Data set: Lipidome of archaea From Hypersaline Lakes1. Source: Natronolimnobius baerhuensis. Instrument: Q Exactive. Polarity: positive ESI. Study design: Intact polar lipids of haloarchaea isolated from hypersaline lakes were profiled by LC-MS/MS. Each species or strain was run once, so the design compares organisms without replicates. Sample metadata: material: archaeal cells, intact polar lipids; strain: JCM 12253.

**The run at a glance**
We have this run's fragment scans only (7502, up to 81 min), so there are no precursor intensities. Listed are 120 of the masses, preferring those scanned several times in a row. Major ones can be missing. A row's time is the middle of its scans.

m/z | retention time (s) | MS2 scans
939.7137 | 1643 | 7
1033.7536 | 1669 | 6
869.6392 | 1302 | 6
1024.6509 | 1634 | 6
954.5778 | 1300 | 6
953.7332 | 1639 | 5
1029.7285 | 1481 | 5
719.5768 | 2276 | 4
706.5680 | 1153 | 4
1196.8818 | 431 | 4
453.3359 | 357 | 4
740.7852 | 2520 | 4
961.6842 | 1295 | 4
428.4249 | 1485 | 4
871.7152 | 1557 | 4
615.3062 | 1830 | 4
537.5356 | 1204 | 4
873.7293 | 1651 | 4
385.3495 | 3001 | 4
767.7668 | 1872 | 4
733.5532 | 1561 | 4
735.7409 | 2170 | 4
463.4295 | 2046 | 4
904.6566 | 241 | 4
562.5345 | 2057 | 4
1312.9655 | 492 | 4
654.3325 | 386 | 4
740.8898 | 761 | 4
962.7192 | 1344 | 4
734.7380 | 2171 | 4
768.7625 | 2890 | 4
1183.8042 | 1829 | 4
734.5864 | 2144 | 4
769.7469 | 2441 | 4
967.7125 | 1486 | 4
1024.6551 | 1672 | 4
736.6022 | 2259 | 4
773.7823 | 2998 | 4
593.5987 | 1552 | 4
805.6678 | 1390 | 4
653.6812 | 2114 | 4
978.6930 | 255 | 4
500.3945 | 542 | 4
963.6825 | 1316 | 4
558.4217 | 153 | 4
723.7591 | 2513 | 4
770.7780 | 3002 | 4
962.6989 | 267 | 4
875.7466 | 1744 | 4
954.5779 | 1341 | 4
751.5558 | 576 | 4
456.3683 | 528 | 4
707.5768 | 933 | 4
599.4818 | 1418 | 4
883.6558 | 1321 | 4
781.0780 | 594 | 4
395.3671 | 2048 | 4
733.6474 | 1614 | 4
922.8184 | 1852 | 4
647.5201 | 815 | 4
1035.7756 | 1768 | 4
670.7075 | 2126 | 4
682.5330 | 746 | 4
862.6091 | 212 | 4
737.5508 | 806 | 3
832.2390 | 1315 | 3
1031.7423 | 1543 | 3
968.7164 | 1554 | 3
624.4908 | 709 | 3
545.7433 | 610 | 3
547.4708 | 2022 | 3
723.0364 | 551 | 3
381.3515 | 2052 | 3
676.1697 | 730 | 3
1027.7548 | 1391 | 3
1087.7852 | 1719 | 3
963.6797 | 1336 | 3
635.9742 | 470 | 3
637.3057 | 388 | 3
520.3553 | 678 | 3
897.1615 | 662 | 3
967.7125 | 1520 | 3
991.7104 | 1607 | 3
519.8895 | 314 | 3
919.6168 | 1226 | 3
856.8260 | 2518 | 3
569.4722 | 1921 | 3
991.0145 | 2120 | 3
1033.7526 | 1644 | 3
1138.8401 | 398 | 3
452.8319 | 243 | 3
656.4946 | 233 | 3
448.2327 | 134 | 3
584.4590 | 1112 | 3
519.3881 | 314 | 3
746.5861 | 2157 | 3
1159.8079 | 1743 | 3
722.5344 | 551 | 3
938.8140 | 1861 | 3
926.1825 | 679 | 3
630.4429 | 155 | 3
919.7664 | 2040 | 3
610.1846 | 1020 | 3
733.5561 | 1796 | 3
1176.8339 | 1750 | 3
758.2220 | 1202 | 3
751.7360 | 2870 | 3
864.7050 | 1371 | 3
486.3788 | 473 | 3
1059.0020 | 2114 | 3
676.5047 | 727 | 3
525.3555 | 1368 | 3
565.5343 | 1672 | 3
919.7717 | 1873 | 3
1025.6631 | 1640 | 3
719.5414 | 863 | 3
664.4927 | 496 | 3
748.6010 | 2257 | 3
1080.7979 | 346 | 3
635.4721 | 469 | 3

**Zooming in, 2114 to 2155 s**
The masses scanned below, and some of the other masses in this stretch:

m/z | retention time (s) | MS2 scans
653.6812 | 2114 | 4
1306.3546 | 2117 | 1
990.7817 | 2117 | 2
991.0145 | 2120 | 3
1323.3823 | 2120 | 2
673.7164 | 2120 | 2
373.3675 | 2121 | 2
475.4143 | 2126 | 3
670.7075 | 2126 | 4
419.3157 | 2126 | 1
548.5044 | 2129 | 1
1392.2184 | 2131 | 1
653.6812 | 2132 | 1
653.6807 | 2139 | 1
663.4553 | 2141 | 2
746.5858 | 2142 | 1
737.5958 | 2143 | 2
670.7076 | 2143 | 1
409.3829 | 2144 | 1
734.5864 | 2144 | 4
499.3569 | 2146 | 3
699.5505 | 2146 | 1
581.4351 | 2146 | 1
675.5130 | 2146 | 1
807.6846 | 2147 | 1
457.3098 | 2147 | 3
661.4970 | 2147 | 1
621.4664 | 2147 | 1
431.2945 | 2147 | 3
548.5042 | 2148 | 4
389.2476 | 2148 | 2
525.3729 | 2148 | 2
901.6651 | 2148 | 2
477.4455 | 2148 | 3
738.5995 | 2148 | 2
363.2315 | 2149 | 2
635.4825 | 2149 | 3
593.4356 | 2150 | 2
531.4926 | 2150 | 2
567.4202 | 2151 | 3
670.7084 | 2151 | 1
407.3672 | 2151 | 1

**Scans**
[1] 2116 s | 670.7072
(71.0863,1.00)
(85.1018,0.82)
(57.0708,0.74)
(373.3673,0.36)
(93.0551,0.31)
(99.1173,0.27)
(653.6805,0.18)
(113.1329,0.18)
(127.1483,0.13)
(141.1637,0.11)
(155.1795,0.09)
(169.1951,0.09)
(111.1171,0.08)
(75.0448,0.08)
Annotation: [M+NH4]+ of C43H88O3; a weak lead is Archaeol, CC(C)CCCC(C)CCCC(C)CCCC(C)CCOCC(CO)OCCC(C)CCCC(C)CCCC(C)CCCC(C)C or something close to it. Confidence 0.51.
Assigned peaks: 169.1951 C12H25+ | 155.1795 C11H23+ | 141.1637 C10H21+ | 127.1483 C9H19+ | 113.1329 C8H17+ | 111.1171 C8H15+ | 99.1173 C7H15+ | 93.0551 C3H9O3+ | 85.1018 C6H13+ | 75.0448 C3H7O2+ | 71.0863 C5H11+ | 57.0708 C4H9+
Candidates for C43H88O3 [M+NH4]+, with the chance of each: Archaeol, CC(C)CCCC(C)CCCC(C)CCCC(C)CCOCC(CO)OCCC(C)CCCC(C)CCCC(C)CCCC(C)C (0.38) | other (0.62)

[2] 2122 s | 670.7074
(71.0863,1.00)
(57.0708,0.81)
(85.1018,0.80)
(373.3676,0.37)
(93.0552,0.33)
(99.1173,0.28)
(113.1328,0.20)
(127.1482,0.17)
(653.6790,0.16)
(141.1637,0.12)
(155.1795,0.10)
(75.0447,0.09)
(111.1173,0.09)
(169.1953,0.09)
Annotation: [M+NH4]+ of C43H88O3; a weak lead is Archaeol, CC(C)CCCC(C)CCCC(C)CCCC(C)CCOCC(CO)OCCC(C)CCCC(C)CCCC(C)CCCC(C)C or something close to it. Confidence 0.51.
Assigned peaks: 169.1953 C12H25+ | 155.1795 C11H23+ | 141.1637 C10H21+ | 127.1482 C9H19+ | 113.1328 C8H17+ | 111.1173 C8H15+ | 99.1173 C7H15+ | 93.0552 C3H9O3+ | 85.1018 C6H13+ | 75.0447 C3H7O2+ | 71.0863 C5H11+ | 57.0708 C4H9+
Candidates for C43H88O3 [M+NH4]+, with the chance of each: Archaeol, CC(C)CCCC(C)CCCC(C)CCCC(C)CCOCC(CO)OCCC(C)CCCC(C)CCCC(C)CCCC(C)C (0.38) | other (0.62)

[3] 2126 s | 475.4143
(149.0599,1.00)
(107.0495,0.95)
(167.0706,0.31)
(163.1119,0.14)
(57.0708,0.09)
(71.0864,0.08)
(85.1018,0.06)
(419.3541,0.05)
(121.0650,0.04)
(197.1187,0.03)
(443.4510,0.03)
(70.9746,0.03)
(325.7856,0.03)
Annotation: [M+H]+ of C31H54O3; probably octadecyl 3-(3-tert-butyl-4-hydroxyphenyl)propanoate, CCCCCCCCCCCCCCCCCCOC(=O)CCc1ccc(O)c(C(C)(C)C)c1 or a near isomer. Confidence 0.71.
Assigned peaks: 419.3541 C27H47O3+ (loss of C4H8) | 167.0706 C9H11O3+ | 163.1119 C11H15O+ | 149.0599 C9H9O2+ | 107.0495 C7H7O+ | 85.1018 C6H13+ | 71.0864 C5H11+ | 57.0708 C4H9+

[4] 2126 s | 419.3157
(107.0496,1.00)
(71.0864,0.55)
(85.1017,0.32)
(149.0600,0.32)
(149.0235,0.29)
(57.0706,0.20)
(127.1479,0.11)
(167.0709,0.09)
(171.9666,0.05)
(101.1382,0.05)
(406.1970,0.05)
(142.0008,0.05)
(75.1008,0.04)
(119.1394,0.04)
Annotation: C26H43O4+; most likely C26H42O4 as [M+H]+. No structure assigned. Confidence 0.96.
Assigned peaks: 167.0709 C9H11O3+ | 149.0600 C9H9O2+ | 149.0235 C8H5O3+ | 127.1479 C9H19+ | 107.0496 C7H7O+ | 85.1017 C6H13+ | 71.0864 C5H11+ | 57.0706 C4H9+

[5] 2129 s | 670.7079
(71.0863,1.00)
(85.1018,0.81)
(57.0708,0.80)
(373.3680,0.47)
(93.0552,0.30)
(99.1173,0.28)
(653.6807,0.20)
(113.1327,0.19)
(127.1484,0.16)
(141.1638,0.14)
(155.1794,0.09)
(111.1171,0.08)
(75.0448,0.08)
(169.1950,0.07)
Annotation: [M+NH4]+ of C43H88O3; a weak lead is Archaeol, CC(C)CCCC(C)CCCC(C)CCCC(C)CCOCC(CO)OCCC(C)CCCC(C)CCCC(C)CCCC(C)C or something close to it. Confidence 0.51.
Assigned peaks: 373.3680 C23H49O3+ | 169.1950 C12H25+ | 155.1794 C11H23+ | 141.1638 C10H21+ | 127.1484 C9H19+ | 113.1327 C8H17+ | 111.1171 C8H15+ | 99.1173 C7H15+ | 93.0552 C3H9O3+ | 85.1018 C6H13+ | 75.0448 C3H7O2+ | 71.0863 C5H11+ | 57.0708 C4H9+
Candidates for C43H88O3 [M+NH4]+, with the chance of each: Archaeol, CC(C)CCCC(C)CCCC(C)CCCC(C)CCOCC(CO)OCCC(C)CCCC(C)CCCC(C)CCCC(C)C (0.38) | other (0.62)

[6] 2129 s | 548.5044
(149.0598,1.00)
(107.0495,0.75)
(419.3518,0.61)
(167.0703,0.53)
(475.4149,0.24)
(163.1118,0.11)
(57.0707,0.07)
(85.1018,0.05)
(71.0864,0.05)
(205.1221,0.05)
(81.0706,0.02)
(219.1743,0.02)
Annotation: [M+NH4]+ of C35H62O3; probably Irganox 1076, CCCCCCCCCCCCCCCCCCOC(=O)CCc1cc(C(C)(C)C)c(O)c(C(C)(C)C)c1 or a near isomer. Confidence 0.73. Likely class: Fatty Acyls.
Assigned peaks: 167.0703 C9H11O3+ | 163.1118 C11H15O+ | 149.0598 C9H9O2+ | 107.0495 C7H7O+ | 85.1018 C6H13+ | 71.0864 C5H11+ | 57.0707 C4H9+

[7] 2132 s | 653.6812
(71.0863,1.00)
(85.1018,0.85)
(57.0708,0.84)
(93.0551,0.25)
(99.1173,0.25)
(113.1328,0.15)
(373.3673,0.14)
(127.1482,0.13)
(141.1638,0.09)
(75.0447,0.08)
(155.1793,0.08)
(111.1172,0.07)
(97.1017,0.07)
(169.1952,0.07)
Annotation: [M+H]+ of C43H88O3; a weak lead is Archaeol, CC(C)CCCC(C)CCCC(C)CCCC(C)CCOCC(CO)OCCC(C)CCCC(C)CCCC(C)CCCC(C)C or something close to it. Confidence 0.52. Likely class: Prenol lipids.
Assigned peaks: 169.1952 C12H25+ | 155.1793 C11H23+ | 141.1638 C10H21+ | 127.1482 C9H19+ | 113.1328 C8H17+ | 111.1172 C8H15+ | 99.1173 C7H15+ | 97.1017 C7H13+ | 93.0551 C3H9O3+ | 85.1018 C6H13+ | 75.0447 C3H7O2+ | 71.0863 C5H11+ | 57.0708 C4H9+
Candidates for C43H88O3 [M+H]+, with the chance of each: Archaeol, CC(C)CCCC(C)CCCC(C)CCCC(C)CCOCC(CO)OCCC(C)CCCC(C)CCCC(C)CCCC(C)C (0.38) | 1,3-bis(3,7,11,15-tetramethylhexadecoxy)propan-2-ol, CC(C)CCCC(C)CCCC(C)CCCC(C)CCOCC(O)COCCC(C)CCCC(C)CCCC(C)CCCC(C)C (0.07) | other (0.55)

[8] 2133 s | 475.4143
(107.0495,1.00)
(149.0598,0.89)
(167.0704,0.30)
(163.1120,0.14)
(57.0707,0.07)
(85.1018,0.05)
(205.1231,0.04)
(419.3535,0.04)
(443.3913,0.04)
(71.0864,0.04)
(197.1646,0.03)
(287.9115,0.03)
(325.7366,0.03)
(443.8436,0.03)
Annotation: [M+H]+ of C31H54O3; probably octadecyl 3-(3-tert-butyl-4-hydroxyphenyl)propanoate, CCCCCCCCCCCCCCCCCCOC(=O)CCc1ccc(O)c(C(C)(C)C)c1 or a near isomer. Confidence 0.71. Likely class: Fatty Acyls.
Assigned peaks: 205.1231 C13H17O2+ | 167.0704 C9H11O3+ | 163.1120 C11H15O+ | 149.0598 C9H9O2+ | 107.0495 C7H7O+ | 85.1018 C6H13+ | 57.0707 C4H9+

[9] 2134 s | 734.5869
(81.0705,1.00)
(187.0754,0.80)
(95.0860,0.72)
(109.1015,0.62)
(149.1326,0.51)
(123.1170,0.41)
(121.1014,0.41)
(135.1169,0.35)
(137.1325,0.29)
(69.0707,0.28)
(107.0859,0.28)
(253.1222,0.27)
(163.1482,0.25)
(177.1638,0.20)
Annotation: C51H76NO2+; most likely C51H72O2 as [M+NH4]+. No structure assigned. Confidence 0.96. Likely class: Prenol lipids.
Assigned peaks: 187.0754 C12H11O2+ | 177.1638 C13H21+ | 163.1482 C12H19+ | 149.1326 C11H17+ | 137.1325 C10H17+ | 135.1169 C10H15+ | 123.1170 C9H15+ | 121.1014 C9H13+ | 109.1015 C8H13+ | 107.0859 C8H11+ | 95.0860 C7H11+ | 81.0705 C6H9+ | 69.0707 C5H9+
Candidates for C51H72O2 [M+NH4]+, with the chance of each: MK-8, CC(C)=CCCC(C)=CCCC(C)=CCCC(C)=CCCC(C)=CCCC(C)=CCCC(C)=CCCC(C)=CCC1=C(C)C(=O)c2ccccc2C1=O (0.29) | CC(C)=CCCC(C)=CCCC(C)=CCCC(C)=CCCC(C)=CCCC(C)=CCCC(C)=CCCC(C)=CCC1=CC(=O)c2c(C)cccc2C1=O (0.07) | CCC(C)=CCCC(C)=CCCC(C)=CCCC(C)=CCCC(C)=CCCC(C)=CCCC(C)=CCCC(C)=CCC1=CC(=O)c2ccccc2C1=O (0.05) | other (0.59)

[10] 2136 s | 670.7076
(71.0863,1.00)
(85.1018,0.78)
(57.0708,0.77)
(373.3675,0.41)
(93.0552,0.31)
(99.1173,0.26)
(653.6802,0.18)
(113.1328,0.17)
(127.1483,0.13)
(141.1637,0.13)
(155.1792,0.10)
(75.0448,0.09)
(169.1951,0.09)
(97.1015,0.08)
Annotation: [M+NH4]+ of C43H88O3; a weak lead is Archaeol, CC(C)CCCC(C)CCCC(C)CCCC(C)CCOCC(CO)OCCC(C)CCCC(C)CCCC(C)CCCC(C)C or something close to it. Confidence 0.51.
Assigned peaks: 169.1951 C12H25+ | 155.1792 C11H23+ | 141.1637 C10H21+ | 127.1483 C9H19+ | 113.1328 C8H17+ | 99.1173 C7H15+ | 97.1015 C7H13+ | 93.0552 C3H9O3+ | 85.1018 C6H13+ | 75.0448 C3H7O2+ | 71.0863 C5H11+ | 57.0708 C4H9+
Candidates for C43H88O3 [M+NH4]+, with the chance of each: Archaeol, CC(C)CCCC(C)CCCC(C)CCCC(C)CCOCC(CO)OCCC(C)CCCC(C)CCCC(C)CCCC(C)C (0.38) | other (0.62)

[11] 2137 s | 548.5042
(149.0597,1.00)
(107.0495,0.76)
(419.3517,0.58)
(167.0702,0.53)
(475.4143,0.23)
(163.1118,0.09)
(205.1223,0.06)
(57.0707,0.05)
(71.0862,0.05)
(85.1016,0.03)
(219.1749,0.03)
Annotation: [M+NH4]+ of C35H62O3; probably Irganox 1076, CCCCCCCCCCCCCCCCCCOC(=O)CCc1cc(C(C)(C)C)c(O)c(C(C)(C)C)c1 or a near isomer. Confidence 0.73. Likely class: Fatty Acyls.
Assigned peaks: 205.1223 C13H17O2+ | 167.0702 C9H11O3+ | 163.1118 C11H15O+ | 149.0597 C9H9O2+ | 107.0495 C7H7O+ | 71.0862 C5H11+ | 57.0707 C4H9+

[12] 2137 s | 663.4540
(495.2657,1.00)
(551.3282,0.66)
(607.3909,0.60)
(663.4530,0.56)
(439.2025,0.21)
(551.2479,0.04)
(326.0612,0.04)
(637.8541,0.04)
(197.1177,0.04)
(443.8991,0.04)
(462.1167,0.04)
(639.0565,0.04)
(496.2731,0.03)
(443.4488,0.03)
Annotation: Likely Tris(2,4-di-tert-butylphenyl)phosphate, CC(C)(C)c1ccc(OP(=O)(Oc2ccc(C(C)(C)C)cc2C(C)(C)C)Oc2ccc(C(C)(C)C)cc2C(C)(C)C)c(C(C)(C)C)c1 (C42H63O4P, [M+H]+).

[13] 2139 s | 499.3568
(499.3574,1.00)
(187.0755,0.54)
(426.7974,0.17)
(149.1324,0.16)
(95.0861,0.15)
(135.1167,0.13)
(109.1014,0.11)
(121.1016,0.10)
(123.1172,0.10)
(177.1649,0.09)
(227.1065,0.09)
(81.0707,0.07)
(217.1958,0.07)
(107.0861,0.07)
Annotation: Small ions: 123.1172 C9H15+, 121.1016 C9H13+, 109.1014 C8H13+, 107.0861 C8H11+, 95.0861 C7H11+, 81.0707 C6H9+.

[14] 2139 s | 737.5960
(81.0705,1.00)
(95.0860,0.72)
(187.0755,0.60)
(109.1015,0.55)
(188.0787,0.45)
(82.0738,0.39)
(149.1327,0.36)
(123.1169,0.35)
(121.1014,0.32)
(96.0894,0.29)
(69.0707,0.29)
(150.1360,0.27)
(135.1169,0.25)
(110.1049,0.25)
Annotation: Small ions: 149.1327 C11H17+, 135.1169 C10H15+, 123.1169 C9H15+, 121.1014 C9H13+, 109.1015 C8H13+, 95.0860 C7H11+, 81.0705 C6H9+, 69.0707 C5H9+.

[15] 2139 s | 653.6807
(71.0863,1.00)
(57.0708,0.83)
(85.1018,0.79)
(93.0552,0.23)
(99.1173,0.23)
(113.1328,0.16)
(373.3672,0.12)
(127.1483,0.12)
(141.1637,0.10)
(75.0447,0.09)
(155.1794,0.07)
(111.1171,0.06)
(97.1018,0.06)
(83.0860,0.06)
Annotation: [M+H]+ of C43H88O3; a weak lead is Archaeol, CC(C)CCCC(C)CCCC(C)CCCC(C)CCOCC(CO)OCCC(C)CCCC(C)CCCC(C)CCCC(C)C or something close to it. Confidence 0.52. Likely class: Prenol lipids.
Assigned peaks: 155.1794 C11H23+ | 141.1637 C10H21+ | 127.1483 C9H19+ | 113.1328 C8H17+ | 111.1171 C8H15+ | 99.1173 C7H15+ | 97.1018 C7H13+ | 93.0552 C3H9O3+ | 85.1018 C6H13+ | 83.0860 C6H11+ | 75.0447 C3H7O2+ | 71.0863 C5H11+ | 57.0708 C4H9+
Candidates for C43H88O3 [M+H]+, with the chance of each: Archaeol, CC(C)CCCC(C)CCCC(C)CCCC(C)CCOCC(CO)OCCC(C)CCCC(C)CCCC(C)CCCC(C)C (0.38) | 1,3-bis(3,7,11,15-tetramethylhexadecoxy)propan-2-ol, CC(C)CCCC(C)CCCC(C)CCCC(C)CCOCC(O)COCCC(C)CCCC(C)CCCC(C)CCCC(C)C (0.07) | other (0.55)

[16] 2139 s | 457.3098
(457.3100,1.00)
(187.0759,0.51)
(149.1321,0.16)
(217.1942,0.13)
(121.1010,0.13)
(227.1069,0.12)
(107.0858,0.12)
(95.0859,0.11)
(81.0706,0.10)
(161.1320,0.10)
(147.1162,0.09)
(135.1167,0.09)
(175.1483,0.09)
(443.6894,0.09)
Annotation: Small ions: 107.0858 C8H11+, 95.0859 C7H11+, 81.0706 C6H9+.

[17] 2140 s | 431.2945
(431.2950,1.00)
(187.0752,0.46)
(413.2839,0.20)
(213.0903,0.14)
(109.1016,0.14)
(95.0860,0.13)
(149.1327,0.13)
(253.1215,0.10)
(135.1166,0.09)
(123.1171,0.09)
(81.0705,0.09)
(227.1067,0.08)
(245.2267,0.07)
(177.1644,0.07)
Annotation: [M+H]+ of C30H38O2; a weak lead is CC=CCCC(C)=CCCC(C)=CCCC(C)=CCC1=C(C)C(=O)c2ccccc2C1=O or something close to it. Confidence 0.50. Likely class: Prenol lipids.
Assigned peaks: 431.2950 C30H39O2+ precursor | 245.2267 C18H29+ | 227.1067 C15H15O2+ | 187.0752 C12H11O2+ | 177.1644 C13H21+ | 149.1327 C11H17+ | 135.1166 C10H15+ | 123.1171 C9H15+ | 109.1016 C8H13+ | 95.0860 C7H11+ | 81.0705 C6H9+

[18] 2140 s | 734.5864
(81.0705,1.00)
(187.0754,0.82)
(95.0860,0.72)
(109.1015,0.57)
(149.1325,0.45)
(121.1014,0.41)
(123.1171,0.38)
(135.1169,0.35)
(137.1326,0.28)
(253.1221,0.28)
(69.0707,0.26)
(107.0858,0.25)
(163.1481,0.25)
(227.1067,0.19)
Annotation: C51H76NO2+; most likely C51H72O2 as [M+NH4]+. No structure assigned. Confidence 0.96.
Assigned peaks: 227.1067 C15H15O2+ | 187.0754 C12H11O2+ | 163.1481 C12H19+ | 149.1325 C11H17+ | 137.1326 C10H17+ | 135.1169 C10H15+ | 123.1171 C9H15+ | 121.1014 C9H13+ | 109.1015 C8H13+ | 107.0858 C8H11+ | 95.0860 C7H11+ | 81.0705 C6H9+ | 69.0707 C5H9+
Candidates for C51H72O2 [M+NH4]+, with the chance of each: MK-8, CC(C)=CCCC(C)=CCCC(C)=CCCC(C)=CCCC(C)=CCCC(C)=CCCC(C)=CCCC(C)=CCC1=C(C)C(=O)c2ccccc2C1=O (0.29) | CC(C)=CCCC(C)=CCCC(C)=CCCC(C)=CCCC(C)=CCCC(C)=CCCC(C)=CCCC(C)=CCC1=CC(=O)c2c(C)cccc2C1=O (0.07) | CCC(C)=CCCC(C)=CCCC(C)=CCCC(C)=CCCC(C)=CCCC(C)=CCCC(C)=CCCC(C)=CCC1=CC(=O)c2ccccc2C1=O (0.05) | other (0.59)

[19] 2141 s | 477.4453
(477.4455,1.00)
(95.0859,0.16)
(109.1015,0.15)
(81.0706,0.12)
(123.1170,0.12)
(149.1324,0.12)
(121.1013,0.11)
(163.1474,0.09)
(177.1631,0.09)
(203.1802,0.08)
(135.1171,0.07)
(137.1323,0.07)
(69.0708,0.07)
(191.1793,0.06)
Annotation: Ranked ion formulas (unconfirmed): C35H57+ 0.64. Under C35H57+: fragment formulas: 203.1802 C15H23+, 191.1793 C14H23+, 149.1324 C11H17+, 137.1323 C10H17+, 135.1171 C10H15+, 123.1170 C9H15+, 121.1013 C9H13+, 109.1015 C8H13+, 95.0859 C7H11+, 81.0706 C6H9+, 69.0708 C5H9+.

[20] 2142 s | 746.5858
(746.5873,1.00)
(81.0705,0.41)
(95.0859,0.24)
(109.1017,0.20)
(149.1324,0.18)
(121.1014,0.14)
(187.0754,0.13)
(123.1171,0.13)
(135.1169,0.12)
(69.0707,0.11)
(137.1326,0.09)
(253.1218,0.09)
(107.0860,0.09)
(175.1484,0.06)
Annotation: Small ions: 137.1326 C10H17+, 135.1169 C10H15+, 123.1171 C9H15+, 121.1014 C9H13+, 109.1017 C8H13+, 107.0860 C8H11+, 95.0859 C7H11+, 81.0705 C6H9+, 69.0707 C5H9+.

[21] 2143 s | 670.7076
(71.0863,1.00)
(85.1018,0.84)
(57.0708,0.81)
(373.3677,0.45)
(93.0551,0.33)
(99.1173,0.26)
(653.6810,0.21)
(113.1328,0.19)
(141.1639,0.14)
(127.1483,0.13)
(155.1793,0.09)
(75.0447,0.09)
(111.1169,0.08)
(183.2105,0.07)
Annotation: Comes out with scan 15, and the two masses fit one molecule, C43H88O3, as [M+H]+ there and [M+NH4]+ here. [M+NH4]+ of C43H88O3; a weak lead is Archaeol, CC(C)CCCC(C)CCCC(C)CCCC(C)CCOCC(CO)OCCC(C)CCCC(C)CCCC(C)CCCC(C)C or something close to it. Confidence 0.51. Likely class: Prenol lipids.
Assigned peaks: 653.6810 C43H89O3+ (loss of NH3) | 183.2105 C13H27+ | 155.1793 C11H23+ | 141.1639 C10H21+ | 127.1483 C9H19+ | 113.1328 C8H17+ | 111.1169 C8H15+ | 99.1173 C7H15+ | 93.0551 C3H9O3+ | 85.1018 C6H13+ | 75.0447 C3H7O2+ | 71.0863 C5H11+ | 57.0708 C4H9+
Candidates for C43H88O3 [M+NH4]+, with the chance of each: Archaeol, CC(C)CCCC(C)CCCC(C)CCCC(C)CCOCC(CO)OCCC(C)CCCC(C)CCCC(C)CCCC(C)C (0.38) | other (0.62)

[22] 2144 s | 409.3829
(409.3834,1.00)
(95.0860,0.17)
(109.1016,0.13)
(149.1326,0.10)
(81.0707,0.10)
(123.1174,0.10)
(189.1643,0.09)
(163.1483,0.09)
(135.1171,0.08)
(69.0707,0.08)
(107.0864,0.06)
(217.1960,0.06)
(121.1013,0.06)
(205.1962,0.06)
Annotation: The ion is C30H49+. Confidence 1.00.
Assigned peaks: 409.3834 C30H49+ precursor | 217.1960 C16H25+ | 205.1962 C15H25+ | 189.1643 C14H21+ | 163.1483 C12H19+ | 149.1326 C11H17+ | 135.1171 C10H15+ | 123.1174 C9H15+ | 121.1013 C9H13+ | 109.1016 C8H13+ | 107.0864 C8H11+ | 95.0860 C7H11+ | 81.0707 C6H9+ | 69.0707 C5H9+

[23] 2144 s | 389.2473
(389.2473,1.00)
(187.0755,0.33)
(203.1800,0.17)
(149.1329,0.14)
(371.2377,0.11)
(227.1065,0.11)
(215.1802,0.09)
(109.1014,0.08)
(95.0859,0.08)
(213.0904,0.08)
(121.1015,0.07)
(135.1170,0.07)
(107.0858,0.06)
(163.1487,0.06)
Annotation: Mass differences fit H2O to 371.2377. Ranked ion formulas (unconfirmed): C19H37N2O4S+ 0.70. If right, neutral C19H36N2O4S, [M+H]+. Under C19H37N2O4S+: peaks explained: 371.2377 C19H35N2O3S+, 227.1065 C7H19N2O4S+, 215.1802 C16H23+, 213.0904 C6H17N2O4S+, 203.1800 C15H23+, 187.0755 C12H11O2+, 163.1487 C12H19+, 149.1329 C11H17+, 135.1170 C10H15+, 121.1015 C9H13+, 109.1014 C8H13+, 107.0858 C8H11+, 95.0859 C7H11+.

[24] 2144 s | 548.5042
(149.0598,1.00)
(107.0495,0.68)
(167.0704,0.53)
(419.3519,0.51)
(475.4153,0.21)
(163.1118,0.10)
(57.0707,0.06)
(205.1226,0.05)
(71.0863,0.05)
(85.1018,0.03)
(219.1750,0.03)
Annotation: [M+NH4]+ of C35H62O3; probably Irganox 1076, CCCCCCCCCCCCCCCCCCOC(=O)CCc1cc(C(C)(C)C)c(O)c(C(C)(C)C)c1 or a near isomer. Confidence 0.73. Likely class: Fatty Acyls.
Assigned peaks: 475.4153 C31H55O3+ (loss of C4H11N) | 205.1226 C13H17O2+ | 167.0704 C9H11O3+ | 163.1118 C11H15O+ | 149.0598 C9H9O2+ | 107.0495 C7H7O+ | 71.0863 C5H11+ | 57.0707 C4H9+

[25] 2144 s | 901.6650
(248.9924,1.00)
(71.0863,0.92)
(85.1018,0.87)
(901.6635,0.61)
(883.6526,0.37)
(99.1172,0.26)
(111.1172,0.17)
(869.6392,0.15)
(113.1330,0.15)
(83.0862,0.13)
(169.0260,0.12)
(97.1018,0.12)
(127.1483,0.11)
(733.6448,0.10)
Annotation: Small ions: 127.1483 C9H19+, 113.1330 C8H17+, 111.1172 C8H15+, 99.1172 C7H15+, 97.1018 C7H13+, 85.1018 C6H13+, 83.0862 C6H11+, 71.0863 C5H11+.

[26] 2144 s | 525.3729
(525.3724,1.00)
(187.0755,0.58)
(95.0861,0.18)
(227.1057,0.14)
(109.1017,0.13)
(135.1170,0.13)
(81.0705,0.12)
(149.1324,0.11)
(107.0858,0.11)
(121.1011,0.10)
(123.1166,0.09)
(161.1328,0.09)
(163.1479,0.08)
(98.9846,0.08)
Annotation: Small ions: 161.1328 C12H17+, 135.1170 C10H15+, 109.1017 C8H13+, 107.0858 C8H11+, 95.0861 C7H11+, 81.0705 C6H9+.

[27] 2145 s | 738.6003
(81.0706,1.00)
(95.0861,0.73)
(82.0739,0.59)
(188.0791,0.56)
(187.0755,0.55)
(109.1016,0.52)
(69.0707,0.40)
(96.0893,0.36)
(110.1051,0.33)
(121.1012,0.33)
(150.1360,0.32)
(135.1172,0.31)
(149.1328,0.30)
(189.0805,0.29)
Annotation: Small ions: 149.1328 C11H17+, 135.1172 C10H15+, 121.1012 C9H13+, 109.1016 C8H13+, 95.0861 C7H11+, 81.0706 C6H9+, 69.0707 C5H9+.

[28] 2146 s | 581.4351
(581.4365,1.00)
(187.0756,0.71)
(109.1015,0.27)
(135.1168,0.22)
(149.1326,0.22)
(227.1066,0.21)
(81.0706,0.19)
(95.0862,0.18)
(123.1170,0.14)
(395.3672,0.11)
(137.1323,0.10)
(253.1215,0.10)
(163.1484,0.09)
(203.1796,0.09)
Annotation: Tentative composition C41H57O2+. Confidence 0.65.
Assigned peaks: 581.4365 C41H57O2+ precursor | 203.1796 C15H23+ | 187.0756 C12H11O2+ | 163.1484 C12H19+ | 149.1326 C11H17+ | 137.1323 C10H17+ | 135.1168 C10H15+ | 123.1170 C9H15+ | 109.1015 C8H13+ | 95.0862 C7H11+ | 81.0706 C6H9+
Candidates for C41H56O2 [M+H]+, with the chance of each: menaquinone 6, CC(C)=CCCC(C)=CCCC(C)=CCCC(C)=CCCC(C)=CCCC(C)=CCC1=C(C)C(=O)c2ccccc2C1=O (0.43) | CC(C)=CCCC(C)=CCCC(C)=CCC1=C(CC=C(C)CCC=C(C)CCC=C(C)C)C(=O)c2c(C)cccc2C1=O (0.05) | other (0.52)

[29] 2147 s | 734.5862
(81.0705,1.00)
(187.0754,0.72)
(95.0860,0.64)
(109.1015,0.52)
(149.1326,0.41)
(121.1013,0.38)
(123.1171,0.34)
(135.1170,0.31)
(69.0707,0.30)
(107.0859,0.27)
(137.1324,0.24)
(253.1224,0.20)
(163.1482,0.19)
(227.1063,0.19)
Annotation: C51H76NO2+; most likely C51H72O2 as [M+NH4]+. No structure assigned. Confidence 0.96. Likely class: Prenol lipids.
Assigned peaks: 253.1224 C17H17O2+ | 187.0754 C12H11O2+ | 163.1482 C12H19+ | 149.1326 C11H17+ | 137.1324 C10H17+ | 135.1170 C10H15+ | 123.1171 C9H15+ | 121.1013 C9H13+ | 109.1015 C8H13+ | 107.0859 C8H11+ | 95.0860 C7H11+ | 81.0705 C6H9+ | 69.0707 C5H9+
Candidates for C51H72O2 [M+NH4]+, with the chance of each: MK-8, CC(C)=CCCC(C)=CCCC(C)=CCCC(C)=CCCC(C)=CCCC(C)=CCCC(C)=CCCC(C)=CCC1=C(C)C(=O)c2ccccc2C1=O (0.29) | CC(C)=CCCC(C)=CCCC(C)=CCCC(C)=CCCC(C)=CCCC(C)=CCCC(C)=CCCC(C)=CCC1=CC(=O)c2c(C)cccc2C1=O (0.07) | CCC(C)=CCCC(C)=CCCC(C)=CCCC(C)=CCCC(C)=CCCC(C)=CCCC(C)=CCCC(C)=CCC1=CC(=O)c2ccccc2C1=O (0.05) | other (0.59)

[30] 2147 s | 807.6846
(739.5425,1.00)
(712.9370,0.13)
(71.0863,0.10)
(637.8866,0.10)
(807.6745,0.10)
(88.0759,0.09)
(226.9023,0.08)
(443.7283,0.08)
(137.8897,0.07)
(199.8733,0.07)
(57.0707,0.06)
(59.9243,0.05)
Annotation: Small ions: 88.0759 C4H10NO+, 71.0863 C5H11+.

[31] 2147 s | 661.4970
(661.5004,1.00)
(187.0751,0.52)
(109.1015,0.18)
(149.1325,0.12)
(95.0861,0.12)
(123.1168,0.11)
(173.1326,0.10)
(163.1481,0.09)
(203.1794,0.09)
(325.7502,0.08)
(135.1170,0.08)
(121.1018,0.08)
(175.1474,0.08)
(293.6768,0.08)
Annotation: Small ions: 149.1325 C11H17+, 135.1170 C10H15+, 123.1168 C9H15+, 121.1018 C9H13+, 109.1015 C8H13+, 95.0861 C7H11+.

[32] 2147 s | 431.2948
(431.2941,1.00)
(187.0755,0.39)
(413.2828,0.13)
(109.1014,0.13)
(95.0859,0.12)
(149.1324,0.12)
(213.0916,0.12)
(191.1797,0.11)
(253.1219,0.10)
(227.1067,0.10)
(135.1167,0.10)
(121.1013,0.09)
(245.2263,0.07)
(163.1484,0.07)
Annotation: [M+H]+ of C30H38O2; a weak lead is CC=CCCC(C)=CCCC(C)=CCCC(C)=CCC1=C(C)C(=O)c2ccccc2C1=O or something close to it. Confidence 0.50. Likely class: Prenol lipids.
Assigned peaks: 431.2941 C30H39O2+ precursor | 227.1067 C15H15O2+ | 213.0916 C14H13O2+ | 191.1797 C14H23+ | 187.0755 C12H11O2+ | 163.1484 C12H19+ | 149.1324 C11H17+ | 135.1167 C10H15+ | 121.1013 C9H13+ | 109.1014 C8H13+ | 95.0859 C7H11+

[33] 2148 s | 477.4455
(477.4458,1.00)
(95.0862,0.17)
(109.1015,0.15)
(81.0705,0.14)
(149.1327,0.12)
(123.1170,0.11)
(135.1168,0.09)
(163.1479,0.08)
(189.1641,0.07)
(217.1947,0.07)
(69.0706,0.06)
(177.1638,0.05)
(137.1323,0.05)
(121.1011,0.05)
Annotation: Ranked ion formulas (unconfirmed): C35H57+ 0.71. Under C35H57+: fragments: 189.1641 C14H21+, 177.1638 C13H21+, 163.1479 C12H19+, 149.1327 C11H17+, 137.1323 C10H17+, 135.1168 C10H15+, 123.1170 C9H15+, 121.1011 C9H13+, 109.1015 C8H13+, 95.0862 C7H11+, 81.0705 C6H9+, 69.0706 C5H9+.

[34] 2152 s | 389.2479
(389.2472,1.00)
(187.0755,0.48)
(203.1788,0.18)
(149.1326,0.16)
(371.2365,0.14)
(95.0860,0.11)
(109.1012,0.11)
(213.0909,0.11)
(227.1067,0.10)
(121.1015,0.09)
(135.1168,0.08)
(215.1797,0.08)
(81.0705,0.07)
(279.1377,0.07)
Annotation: Small ions: 149.1326 C11H17+, 121.1015 C9H13+, 109.1012 C8H13+, 95.0860 C7H11+, 81.0705 C6H9+.

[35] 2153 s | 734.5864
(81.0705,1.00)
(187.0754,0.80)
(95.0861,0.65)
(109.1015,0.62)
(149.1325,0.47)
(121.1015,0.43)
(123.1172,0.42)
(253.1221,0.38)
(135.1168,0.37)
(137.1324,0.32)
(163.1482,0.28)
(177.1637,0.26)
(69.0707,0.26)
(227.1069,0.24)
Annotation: C51H76NO2+; most likely C51H72O2 as [M+NH4]+. No structure assigned. Confidence 0.95. Likely class: Prenol lipids.
Assigned peaks: 227.1069 C15H15O2+ | 187.0754 C12H11O2+ | 177.1637 C13H21+ | 163.1482 C12H19+ | 149.1325 C11H17+ | 137.1324 C10H17+ | 135.1168 C10H15+ | 123.1172 C9H15+ | 121.1015 C9H13+ | 109.1015 C8H13+ | 95.0861 C7H11+ | 81.0705 C6H9+ | 69.0707 C5H9+
Candidates for C51H72O2 [M+NH4]+, with the chance of each: MK-8, CC(C)=CCCC(C)=CCCC(C)=CCCC(C)=CCCC(C)=CCCC(C)=CCCC(C)=CCCC(C)=CCC1=C(C)C(=O)c2ccccc2C1=O (0.29) | CC(C)=CCCC(C)=CCCC(C)=CCCC(C)=CCCC(C)=CCCC(C)=CCCC(C)=CCCC(C)=CCC1=CC(=O)c2c(C)cccc2C1=O (0.07) | CCC(C)=CCCC(C)=CCCC(C)=CCCC(C)=CCCC(C)=CCCC(C)=CCCC(C)=CCCC(C)=CCC1=CC(=O)c2ccccc2C1=O (0.05) | other (0.59)

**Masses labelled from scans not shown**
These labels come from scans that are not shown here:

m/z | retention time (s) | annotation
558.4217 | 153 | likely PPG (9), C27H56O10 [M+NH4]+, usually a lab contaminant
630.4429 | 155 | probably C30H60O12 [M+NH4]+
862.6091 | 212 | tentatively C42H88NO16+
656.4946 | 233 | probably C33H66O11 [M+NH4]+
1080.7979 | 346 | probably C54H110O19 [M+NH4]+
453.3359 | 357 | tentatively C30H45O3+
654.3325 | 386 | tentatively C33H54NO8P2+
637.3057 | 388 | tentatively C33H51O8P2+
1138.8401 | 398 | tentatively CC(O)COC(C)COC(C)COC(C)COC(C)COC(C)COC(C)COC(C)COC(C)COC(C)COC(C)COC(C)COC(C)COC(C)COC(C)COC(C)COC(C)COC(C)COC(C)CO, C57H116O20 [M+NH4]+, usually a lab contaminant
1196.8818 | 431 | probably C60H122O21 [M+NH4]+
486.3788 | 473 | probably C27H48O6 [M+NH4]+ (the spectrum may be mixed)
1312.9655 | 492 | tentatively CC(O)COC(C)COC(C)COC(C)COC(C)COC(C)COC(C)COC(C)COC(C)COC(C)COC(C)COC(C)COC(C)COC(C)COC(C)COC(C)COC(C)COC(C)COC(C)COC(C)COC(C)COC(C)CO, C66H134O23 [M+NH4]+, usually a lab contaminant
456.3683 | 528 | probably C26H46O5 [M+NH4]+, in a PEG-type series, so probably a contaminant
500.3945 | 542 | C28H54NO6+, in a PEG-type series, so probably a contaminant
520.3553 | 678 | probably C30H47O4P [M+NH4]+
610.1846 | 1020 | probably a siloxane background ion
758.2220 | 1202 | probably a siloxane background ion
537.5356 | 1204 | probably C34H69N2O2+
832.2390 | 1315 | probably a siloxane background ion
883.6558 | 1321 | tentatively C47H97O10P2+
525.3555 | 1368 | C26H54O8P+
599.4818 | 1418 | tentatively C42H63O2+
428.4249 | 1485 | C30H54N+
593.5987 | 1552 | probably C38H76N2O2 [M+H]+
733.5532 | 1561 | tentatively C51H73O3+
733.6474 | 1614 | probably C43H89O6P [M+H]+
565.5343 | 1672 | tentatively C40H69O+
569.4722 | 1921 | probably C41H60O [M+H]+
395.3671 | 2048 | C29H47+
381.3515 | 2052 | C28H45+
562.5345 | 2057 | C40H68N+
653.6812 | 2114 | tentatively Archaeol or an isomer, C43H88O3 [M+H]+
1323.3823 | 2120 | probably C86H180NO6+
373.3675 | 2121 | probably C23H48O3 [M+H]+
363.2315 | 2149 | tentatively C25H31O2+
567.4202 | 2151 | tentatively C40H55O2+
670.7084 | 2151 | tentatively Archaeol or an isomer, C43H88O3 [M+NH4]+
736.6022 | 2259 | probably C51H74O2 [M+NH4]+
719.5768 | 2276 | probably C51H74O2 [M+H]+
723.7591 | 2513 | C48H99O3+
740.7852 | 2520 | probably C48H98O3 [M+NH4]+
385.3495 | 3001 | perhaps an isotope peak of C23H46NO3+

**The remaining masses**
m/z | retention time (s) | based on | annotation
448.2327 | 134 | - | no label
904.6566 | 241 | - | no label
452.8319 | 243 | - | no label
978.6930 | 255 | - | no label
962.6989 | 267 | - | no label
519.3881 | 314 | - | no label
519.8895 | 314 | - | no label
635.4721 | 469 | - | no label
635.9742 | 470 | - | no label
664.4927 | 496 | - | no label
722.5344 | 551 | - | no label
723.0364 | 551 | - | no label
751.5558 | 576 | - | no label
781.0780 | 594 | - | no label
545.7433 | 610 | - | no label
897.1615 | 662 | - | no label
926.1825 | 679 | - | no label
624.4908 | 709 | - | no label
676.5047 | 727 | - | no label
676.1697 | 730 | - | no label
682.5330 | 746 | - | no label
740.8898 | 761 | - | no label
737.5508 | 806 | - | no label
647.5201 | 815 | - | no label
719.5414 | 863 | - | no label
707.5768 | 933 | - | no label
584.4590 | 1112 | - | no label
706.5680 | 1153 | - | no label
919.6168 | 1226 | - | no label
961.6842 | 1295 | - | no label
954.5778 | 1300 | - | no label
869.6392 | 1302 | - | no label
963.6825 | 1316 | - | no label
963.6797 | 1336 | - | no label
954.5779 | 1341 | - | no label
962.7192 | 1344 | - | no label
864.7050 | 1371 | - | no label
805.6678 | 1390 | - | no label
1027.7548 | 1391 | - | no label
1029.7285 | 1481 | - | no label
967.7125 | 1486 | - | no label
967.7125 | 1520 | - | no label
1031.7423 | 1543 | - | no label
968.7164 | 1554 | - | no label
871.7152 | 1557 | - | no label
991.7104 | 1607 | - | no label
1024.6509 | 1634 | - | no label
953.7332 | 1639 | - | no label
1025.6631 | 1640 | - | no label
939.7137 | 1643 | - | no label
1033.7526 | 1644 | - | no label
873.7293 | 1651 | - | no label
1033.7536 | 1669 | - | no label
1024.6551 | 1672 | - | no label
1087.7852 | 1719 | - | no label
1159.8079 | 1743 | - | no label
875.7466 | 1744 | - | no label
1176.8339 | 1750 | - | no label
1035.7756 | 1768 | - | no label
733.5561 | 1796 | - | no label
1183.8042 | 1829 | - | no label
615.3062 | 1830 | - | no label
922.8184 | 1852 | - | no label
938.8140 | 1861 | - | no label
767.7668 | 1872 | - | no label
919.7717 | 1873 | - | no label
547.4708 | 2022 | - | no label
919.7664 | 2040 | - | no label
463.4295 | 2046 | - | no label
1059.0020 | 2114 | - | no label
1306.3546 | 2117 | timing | probably [2M+H]+ of the molecule that gives 653.6812 (tentatively Archaeol or an isomer)
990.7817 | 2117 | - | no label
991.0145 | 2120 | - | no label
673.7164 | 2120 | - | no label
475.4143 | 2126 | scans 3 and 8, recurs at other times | likely octadecyl 3-(3-tert-butyl-4-hydroxyphenyl)propanoate or an isomer, C31H54O3 [M+H]+, usually a lab contaminant (perhaps background, or a peak's tail)
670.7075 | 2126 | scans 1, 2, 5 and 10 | tentatively Archaeol or an isomer, C43H88O3 [M+NH4]+
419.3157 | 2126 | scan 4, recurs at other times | probably C26H42O4 [M+H]+ (perhaps background, or a peak's tail)
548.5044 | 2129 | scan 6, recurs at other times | likely Irganox 1076 or an isomer, C35H62O3 [M+NH4]+, usually a lab contaminant (perhaps background, or a peak's tail)
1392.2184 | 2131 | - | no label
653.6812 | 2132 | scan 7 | tentatively Archaeol or an isomer, C43H88O3 [M+H]+
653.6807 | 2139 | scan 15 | tentatively Archaeol or an isomer, C43H88O3 [M+H]+
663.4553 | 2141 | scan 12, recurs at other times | likely Tris(2,4-di-tert-butylphenyl)phosphate, C42H63O4P [M+H]+, usually a lab contaminant (perhaps background, or a peak's tail)
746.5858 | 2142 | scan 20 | no label
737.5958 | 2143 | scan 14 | no label
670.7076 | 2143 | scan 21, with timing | probably [M+NH4]+ of the molecule that gives 653.6807 (tentatively Archaeol or an isomer)
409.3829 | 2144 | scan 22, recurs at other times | C30H49+ (perhaps background, or a peak's tail)
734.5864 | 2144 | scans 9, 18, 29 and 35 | probably C51H72O2 [M+NH4]+
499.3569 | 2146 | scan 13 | no label
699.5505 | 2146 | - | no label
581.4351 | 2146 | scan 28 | tentatively C41H57O2+
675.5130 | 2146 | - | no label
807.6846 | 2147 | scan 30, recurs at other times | no label (perhaps background, or a peak's tail)
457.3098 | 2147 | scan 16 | no label
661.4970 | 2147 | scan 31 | no label
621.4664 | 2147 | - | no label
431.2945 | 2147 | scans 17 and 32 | tentatively CC=CCCC(C)=CCCC(C)=CCCC(C)=CCC1=C(C)C(=O)c2ccccc2C1=O or an isomer, C30H38O2 [M+H]+
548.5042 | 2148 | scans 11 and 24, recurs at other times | likely Irganox 1076 or an isomer, C35H62O3 [M+NH4]+, usually a lab contaminant (perhaps background, or a peak's tail)
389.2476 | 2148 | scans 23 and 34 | no label
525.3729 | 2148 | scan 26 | no label
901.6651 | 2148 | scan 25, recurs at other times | no label (perhaps background, or a peak's tail)
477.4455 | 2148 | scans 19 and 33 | no label
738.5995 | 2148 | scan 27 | no label
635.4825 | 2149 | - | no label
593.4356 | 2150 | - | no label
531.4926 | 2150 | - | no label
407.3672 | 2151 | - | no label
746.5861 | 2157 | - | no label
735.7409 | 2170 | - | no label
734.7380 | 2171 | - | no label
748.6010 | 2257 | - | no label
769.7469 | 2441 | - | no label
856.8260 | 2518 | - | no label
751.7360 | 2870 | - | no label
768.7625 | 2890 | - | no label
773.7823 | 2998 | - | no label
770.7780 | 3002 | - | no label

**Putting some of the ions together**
- At 2114 s, 2 masses probably come from one molecule, tentatively Archaeol or an isomer (C43H88O3): 653.6812 [M+H]+ and 1306.3546 [2M+H]+.
- At 2139 s, 2 masses probably come from one molecule, tentatively Archaeol or an isomer (C43H88O3): 653.6807 [M+H]+ and 670.7076 [M+NH4]+.